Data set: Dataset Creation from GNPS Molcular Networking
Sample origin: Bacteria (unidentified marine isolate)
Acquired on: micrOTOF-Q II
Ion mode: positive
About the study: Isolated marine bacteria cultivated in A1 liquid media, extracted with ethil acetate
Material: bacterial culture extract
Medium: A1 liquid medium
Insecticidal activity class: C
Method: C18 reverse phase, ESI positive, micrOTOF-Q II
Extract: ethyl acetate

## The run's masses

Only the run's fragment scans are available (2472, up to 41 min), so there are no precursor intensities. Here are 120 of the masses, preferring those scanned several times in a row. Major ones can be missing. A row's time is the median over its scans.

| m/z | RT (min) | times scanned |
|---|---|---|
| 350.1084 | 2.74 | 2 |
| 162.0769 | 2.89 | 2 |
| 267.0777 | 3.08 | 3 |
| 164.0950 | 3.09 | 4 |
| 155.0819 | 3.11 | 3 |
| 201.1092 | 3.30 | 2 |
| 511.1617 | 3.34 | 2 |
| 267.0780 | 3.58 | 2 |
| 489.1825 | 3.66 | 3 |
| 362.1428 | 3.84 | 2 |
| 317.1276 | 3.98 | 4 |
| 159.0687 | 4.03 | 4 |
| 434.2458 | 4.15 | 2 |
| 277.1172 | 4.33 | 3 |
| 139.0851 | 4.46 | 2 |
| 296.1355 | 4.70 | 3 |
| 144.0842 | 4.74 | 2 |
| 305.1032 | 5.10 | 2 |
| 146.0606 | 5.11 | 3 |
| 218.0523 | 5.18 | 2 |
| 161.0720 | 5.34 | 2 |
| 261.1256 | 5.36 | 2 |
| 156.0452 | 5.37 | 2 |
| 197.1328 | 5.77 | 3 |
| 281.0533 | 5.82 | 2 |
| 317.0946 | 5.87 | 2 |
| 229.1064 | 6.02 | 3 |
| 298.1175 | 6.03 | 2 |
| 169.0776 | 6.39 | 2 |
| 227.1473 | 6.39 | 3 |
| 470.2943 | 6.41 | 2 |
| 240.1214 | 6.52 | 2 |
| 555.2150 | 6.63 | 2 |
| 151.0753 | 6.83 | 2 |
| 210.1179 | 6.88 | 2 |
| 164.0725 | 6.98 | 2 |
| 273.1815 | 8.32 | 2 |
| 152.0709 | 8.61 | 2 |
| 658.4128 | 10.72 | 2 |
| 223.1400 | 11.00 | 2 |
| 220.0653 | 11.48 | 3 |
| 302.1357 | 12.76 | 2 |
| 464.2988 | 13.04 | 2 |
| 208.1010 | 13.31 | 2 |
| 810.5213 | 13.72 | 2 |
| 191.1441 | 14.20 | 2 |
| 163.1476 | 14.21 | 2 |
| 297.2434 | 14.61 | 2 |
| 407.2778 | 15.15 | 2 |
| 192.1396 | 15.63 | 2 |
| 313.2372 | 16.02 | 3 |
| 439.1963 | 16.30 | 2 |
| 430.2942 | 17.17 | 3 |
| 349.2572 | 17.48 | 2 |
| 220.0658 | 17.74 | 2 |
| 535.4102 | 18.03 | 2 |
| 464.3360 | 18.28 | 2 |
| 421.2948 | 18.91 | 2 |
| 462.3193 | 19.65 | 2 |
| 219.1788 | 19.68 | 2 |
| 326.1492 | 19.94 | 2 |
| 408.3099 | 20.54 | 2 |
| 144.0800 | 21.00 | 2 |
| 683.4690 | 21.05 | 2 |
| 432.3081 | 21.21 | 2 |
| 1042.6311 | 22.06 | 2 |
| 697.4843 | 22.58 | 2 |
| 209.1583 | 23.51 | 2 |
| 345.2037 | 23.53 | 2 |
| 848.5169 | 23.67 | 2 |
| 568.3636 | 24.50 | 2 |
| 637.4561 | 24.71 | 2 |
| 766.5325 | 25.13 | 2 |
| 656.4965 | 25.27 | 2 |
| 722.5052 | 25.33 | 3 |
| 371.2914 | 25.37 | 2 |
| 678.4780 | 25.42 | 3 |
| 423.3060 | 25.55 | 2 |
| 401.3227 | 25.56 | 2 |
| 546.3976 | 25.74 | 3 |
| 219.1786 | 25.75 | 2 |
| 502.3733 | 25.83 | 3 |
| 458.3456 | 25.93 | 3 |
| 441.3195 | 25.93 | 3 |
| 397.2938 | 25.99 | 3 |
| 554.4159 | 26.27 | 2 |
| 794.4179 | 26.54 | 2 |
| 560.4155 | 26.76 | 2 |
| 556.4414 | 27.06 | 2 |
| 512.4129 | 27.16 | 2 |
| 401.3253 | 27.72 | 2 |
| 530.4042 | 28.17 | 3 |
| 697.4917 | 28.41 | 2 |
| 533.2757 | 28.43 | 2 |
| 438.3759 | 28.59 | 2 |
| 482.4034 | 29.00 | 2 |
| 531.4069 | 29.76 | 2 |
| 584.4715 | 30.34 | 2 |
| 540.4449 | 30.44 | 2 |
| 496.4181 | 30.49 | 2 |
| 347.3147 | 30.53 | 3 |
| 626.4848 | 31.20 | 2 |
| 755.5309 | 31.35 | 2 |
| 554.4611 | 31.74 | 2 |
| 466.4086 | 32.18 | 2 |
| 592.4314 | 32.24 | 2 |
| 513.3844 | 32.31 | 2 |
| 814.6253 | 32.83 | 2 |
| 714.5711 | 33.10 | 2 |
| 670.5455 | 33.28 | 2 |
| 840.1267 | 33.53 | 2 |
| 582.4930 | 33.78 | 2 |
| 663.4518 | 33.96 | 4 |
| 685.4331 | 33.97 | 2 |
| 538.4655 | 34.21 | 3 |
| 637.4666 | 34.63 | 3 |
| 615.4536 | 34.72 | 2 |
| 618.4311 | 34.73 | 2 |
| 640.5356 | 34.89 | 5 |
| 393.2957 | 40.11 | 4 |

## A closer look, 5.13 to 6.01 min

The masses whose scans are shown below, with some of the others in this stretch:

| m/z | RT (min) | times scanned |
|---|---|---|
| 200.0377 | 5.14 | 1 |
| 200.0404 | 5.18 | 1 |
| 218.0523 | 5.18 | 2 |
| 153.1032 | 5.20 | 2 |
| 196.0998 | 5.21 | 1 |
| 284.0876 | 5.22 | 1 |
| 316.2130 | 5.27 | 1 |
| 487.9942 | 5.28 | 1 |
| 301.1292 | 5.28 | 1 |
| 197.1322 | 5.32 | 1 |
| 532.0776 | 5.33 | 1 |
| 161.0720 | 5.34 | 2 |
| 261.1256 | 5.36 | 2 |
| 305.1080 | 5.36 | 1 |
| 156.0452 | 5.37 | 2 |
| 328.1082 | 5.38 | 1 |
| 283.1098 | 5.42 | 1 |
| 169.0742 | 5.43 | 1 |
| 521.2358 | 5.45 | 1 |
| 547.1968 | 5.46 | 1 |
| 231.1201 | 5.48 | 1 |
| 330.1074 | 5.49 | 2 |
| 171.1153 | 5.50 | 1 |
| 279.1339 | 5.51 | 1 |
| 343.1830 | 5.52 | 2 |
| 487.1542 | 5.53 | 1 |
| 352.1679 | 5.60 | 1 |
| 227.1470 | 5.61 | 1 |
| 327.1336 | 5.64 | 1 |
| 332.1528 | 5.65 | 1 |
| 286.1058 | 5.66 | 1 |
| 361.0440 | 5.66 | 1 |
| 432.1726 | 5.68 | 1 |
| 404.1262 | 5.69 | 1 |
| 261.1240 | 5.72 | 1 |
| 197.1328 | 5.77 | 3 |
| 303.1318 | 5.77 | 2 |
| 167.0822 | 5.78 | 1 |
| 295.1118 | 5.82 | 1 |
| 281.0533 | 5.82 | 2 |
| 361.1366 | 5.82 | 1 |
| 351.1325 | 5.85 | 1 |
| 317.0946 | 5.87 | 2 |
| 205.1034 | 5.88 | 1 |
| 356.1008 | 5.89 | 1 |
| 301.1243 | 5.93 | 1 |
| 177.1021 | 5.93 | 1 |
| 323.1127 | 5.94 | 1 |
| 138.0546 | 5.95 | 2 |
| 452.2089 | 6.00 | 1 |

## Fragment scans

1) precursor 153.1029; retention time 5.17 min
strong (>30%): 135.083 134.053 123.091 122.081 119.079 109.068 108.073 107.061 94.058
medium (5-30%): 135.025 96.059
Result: Ion formula C8H13N2O+; adduct and structure open. A better scan would help confirm this. Some main peaks are unassigned, so the spectrum may be mixed.

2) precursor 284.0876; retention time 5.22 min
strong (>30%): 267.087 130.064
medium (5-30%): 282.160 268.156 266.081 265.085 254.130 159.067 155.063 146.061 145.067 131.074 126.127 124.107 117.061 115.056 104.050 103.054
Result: Small ions: 126.127 C8H16N+, 103.054 C8H7+. Ranked ion formulas (unconfirmed): C12H18N3OS2+ 0.10. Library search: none.

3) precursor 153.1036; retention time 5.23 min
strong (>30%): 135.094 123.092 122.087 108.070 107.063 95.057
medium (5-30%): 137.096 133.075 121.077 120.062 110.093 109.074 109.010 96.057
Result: Ion formula C8H13N2O+; adduct and structure open. A better scan would help confirm this. Some main peaks are unassigned, so the spectrum may be mixed.

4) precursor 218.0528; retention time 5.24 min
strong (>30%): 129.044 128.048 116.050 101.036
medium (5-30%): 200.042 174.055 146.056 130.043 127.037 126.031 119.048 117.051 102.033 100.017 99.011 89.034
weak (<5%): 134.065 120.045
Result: Ranked ion formulas (unconfirmed): C8H9N3NaO3+ 0.11. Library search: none.

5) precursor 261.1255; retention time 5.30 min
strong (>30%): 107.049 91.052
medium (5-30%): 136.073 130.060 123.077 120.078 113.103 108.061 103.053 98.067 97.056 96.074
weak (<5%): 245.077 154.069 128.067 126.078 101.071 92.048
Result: [M+H]+ of C14H16N2O3; probably cyclo(tyrosyl-prolyl), O=C1NC(Cc2ccc(O)cc2)C(=O)N2CCCC12 or a near isomer. (p = 0.71).
Peaks: 91.052: C7H7+; 101.071: C4H9N2O+; 103.053: C8H7+; 107.049: C7H7O+; 123.077: C3H11N2O3+

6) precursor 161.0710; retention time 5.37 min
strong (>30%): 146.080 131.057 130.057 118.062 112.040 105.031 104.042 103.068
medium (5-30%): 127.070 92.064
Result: Formula: undetermined. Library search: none.

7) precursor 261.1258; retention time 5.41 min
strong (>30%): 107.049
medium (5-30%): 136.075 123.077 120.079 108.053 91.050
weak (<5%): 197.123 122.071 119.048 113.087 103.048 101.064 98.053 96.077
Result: cyclo(tyrosyl-prolyl), O=C1NC(Cc2ccc(O)cc2)C(=O)N2CCCC12 or a close isomer (C14H16N2O3, [M+H]+). (p = 0.96). Likely class: Carboxylic acids and derivatives.
Peaks: 91.050: C2H7N2O2+; 107.049: C7H7O+; 120.079: C8H10N+; 123.077: C3H11N2O3+; 136.075: C8H10NO+

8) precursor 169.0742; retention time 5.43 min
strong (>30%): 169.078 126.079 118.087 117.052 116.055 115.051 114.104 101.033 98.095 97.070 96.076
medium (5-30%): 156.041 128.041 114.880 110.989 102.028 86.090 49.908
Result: Ion formula C9H10N2Na+; adduct and structure open. Another ion of the same compound would help confirm this. Some main peaks are unassigned, so the spectrum may be mixed.

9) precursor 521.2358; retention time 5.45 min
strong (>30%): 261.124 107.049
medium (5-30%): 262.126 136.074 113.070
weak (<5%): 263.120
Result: Ion formula C28H33N4O6+; adduct and structure open. A better scan would help confirm this. (p = 0.95).
Peaks: 107.049: C7H7O+; 113.070: C5H9N2O+; 136.074: C8H10NO+

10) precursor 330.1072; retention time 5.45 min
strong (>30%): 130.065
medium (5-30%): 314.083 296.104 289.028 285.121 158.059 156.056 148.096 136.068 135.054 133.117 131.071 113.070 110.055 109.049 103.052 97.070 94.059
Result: Ranked ion formulas (unconfirmed): C16H16N3O5+ 0.23. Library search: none.

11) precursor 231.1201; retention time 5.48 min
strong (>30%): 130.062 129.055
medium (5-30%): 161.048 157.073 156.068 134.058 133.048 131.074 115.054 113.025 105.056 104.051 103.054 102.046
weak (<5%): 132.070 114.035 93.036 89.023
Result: Small ions: 115.054 C9H7+. Ranked ion formulas (unconfirmed): C11H19O5+ 0.11. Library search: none.

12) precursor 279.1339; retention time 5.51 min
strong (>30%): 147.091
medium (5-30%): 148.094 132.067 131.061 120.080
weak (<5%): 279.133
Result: [M+H]+ of C14H18N2O4, probably alpha-ribazole, Cc1cc2ncn(C3OC(CO)C(O)C3O)c2cc1C. (p = 0.81). Likely class: Nucleoside and nucleotide analogues.
Candidates for C14H18N2O4 [M+H]+, with the chance of each: alpha-ribazole, Cc1cc2ncn(C3OC(CO)C(O)C3O)c2cc1C (81%); something else (19%)
Peaks: 120.080: C8H10N+; 131.061: C8H7N2+; 147.091: C9H11N2+ (piece *n1cnc2cc(C)c(C)cc21); 279.133: C14H19N2O4+ (precursor)

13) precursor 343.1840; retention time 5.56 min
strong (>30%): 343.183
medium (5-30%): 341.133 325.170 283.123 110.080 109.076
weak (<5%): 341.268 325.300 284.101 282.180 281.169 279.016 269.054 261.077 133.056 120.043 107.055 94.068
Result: Neutral losses: H2O to 325.170. Small ions: 109.076 C6H9N2+. Formula: undetermined. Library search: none.

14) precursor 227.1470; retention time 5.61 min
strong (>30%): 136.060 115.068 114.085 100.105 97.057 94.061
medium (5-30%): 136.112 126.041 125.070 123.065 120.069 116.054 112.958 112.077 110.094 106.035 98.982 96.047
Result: Formula: undetermined. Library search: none.

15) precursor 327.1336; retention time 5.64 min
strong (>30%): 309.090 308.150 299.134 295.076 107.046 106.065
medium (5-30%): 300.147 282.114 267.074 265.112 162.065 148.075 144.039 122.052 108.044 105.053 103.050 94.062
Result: Small ions: 105.053 C4H9O3+. Formula: undetermined. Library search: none.

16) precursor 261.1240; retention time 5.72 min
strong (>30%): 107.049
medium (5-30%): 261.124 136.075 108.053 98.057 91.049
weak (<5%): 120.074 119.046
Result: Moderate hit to cyclo(tyrosyl-prolyl), c1cc(O)ccc1CC1N=C(O)C2CCCN2C1=O; C14H16N2O3 as [M+H]+. The formula is firmer than the structure. (Organic acids and derivatives > Carboxylic acids and derivatives).
Peaks: 91.049: C2H7N2O2+; 107.049: C7H7O+; 136.075: C8H10NO+; 261.124: C14H17N2O3+ (precursor)

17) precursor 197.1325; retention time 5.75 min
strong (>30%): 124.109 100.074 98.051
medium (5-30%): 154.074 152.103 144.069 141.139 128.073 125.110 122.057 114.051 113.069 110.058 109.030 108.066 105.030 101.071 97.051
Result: Formula: undetermined. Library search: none.

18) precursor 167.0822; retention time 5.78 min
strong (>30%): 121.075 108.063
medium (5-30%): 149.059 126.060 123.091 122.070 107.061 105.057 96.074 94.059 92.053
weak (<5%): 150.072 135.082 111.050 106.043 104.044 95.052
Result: Likely formula C8H10N2O2 ([M+H]+, ion C8H11N2O2+). (p = 0.80).
Candidates for C8H10N2O2 [M+H]+, with the chance of each: 2-(2-aminoanilino)acetic acid, Nc1ccccc1NCC(=O)O (16%); something else (84%)
Peaks: 107.061: C6H7N2+ (C2H4O2 lost); 121.075: C7H9N2+ (CH2O2 lost); 123.091: C7H11N2+ (CO2 lost)

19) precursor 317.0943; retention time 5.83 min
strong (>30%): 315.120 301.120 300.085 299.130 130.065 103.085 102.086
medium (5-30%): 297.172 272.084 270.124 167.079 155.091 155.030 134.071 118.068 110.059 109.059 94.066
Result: Small ions: 103.085 C4H11N2O+, 94.066 C6H8N+. Formula: undetermined. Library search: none.

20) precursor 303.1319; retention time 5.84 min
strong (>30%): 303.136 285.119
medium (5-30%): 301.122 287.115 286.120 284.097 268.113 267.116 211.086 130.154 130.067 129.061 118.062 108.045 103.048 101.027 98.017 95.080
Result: Neutral losses: H2O to 285.119. Formula: undetermined. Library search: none.

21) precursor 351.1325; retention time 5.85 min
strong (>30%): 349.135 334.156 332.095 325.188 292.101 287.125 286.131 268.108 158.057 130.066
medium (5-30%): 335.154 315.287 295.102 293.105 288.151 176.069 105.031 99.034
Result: Formula: undetermined. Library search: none.

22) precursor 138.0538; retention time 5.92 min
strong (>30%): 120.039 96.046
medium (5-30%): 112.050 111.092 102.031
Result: Tentative composition C7H8NO2+. Some main peaks are unassigned, so the spectrum may be mixed.

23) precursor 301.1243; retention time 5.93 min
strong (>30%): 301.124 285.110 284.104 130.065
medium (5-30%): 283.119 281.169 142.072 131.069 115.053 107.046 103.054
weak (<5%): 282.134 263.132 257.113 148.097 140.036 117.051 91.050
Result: Small ions: 130.065 C9H8N+, 103.054 C8H7+. Possible markers: 130.065 (indole methylene). Formula: undetermined. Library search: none.

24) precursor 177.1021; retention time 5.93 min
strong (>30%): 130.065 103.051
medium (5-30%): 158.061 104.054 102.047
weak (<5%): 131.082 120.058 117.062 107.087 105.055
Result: Likely formula C10H12N2O ([M+H]+, ion C10H13N2O+). (p = 0.89). Likely class: Indoles and derivatives.
Peaks: 130.065: C9H8N+ (CH5NO lost)

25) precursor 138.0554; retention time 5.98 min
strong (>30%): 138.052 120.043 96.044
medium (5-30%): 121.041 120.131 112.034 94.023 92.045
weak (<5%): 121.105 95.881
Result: Ion formula C7H8NO2+; adduct and structure open. A better scan would help confirm this. (p = 0.98).
Peaks: 96.044: C5H6NO+ (C2H2O lost); 120.043: C7H6NO+ (H2O lost)

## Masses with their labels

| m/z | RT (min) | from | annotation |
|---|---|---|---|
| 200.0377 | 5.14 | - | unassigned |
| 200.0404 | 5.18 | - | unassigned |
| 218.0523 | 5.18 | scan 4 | unassigned |
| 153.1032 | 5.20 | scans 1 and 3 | probably C8H13N2O+ (the spectrum may be mixed) |
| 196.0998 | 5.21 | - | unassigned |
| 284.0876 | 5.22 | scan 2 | unassigned |
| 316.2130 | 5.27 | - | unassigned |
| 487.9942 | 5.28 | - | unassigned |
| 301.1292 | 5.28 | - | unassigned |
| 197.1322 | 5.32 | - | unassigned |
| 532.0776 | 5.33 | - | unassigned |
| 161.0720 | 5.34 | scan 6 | unassigned |
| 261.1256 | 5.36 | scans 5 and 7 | likely cyclo(tyrosyl-prolyl) or an isomer, C14H16N2O3 [M+H]+ |
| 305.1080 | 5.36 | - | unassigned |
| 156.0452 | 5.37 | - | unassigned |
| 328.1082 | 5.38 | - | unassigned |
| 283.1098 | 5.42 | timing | probably [M+Na]+ of the molecule that gives 261.1256 (likely cyclo(tyrosyl-prolyl) or an isomer) |
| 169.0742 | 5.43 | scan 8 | probably C9H10N2Na+ (the spectrum may be mixed) |
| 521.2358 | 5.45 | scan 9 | probably C28H33N4O6+ |
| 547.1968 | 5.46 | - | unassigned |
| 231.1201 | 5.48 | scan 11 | unassigned |
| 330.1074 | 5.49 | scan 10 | unassigned |
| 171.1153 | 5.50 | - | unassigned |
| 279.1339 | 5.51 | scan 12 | likely alpha-ribazole, C14H18N2O4 [M+H]+ |
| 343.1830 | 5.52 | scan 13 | unassigned |
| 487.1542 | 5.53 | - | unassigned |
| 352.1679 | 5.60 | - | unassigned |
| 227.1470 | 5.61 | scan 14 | unassigned |
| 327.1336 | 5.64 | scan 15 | unassigned |
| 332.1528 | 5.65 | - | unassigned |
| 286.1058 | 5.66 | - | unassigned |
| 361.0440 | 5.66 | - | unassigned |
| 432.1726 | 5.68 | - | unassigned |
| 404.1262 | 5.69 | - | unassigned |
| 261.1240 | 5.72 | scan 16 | tentatively cyclo(tyrosyl-prolyl) or an isomer, C14H16N2O3 [M+H]+ |
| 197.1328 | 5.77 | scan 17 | unassigned |
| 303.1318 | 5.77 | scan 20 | unassigned |
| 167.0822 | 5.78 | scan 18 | probably C8H10N2O2 [M+H]+ |
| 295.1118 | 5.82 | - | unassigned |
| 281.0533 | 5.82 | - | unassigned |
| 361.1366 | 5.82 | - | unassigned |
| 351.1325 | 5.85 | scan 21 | unassigned |
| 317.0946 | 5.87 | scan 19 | unassigned |
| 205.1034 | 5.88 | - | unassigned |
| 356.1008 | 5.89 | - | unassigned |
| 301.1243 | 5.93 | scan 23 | unassigned |
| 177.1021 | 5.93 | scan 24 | probably C10H12N2O [M+H]+ |
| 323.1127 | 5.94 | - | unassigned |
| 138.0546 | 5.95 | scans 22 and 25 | tentatively C7H8NO2+ (the spectrum may be mixed) |
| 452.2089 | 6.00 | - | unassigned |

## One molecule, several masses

- At 5.36 min, 2 masses probably come from one molecule, likely cyclo(tyrosyl-prolyl) or an isomer (C14H16N2O3): 261.1256 [M+H]+ and 283.1098 [M+Na]+.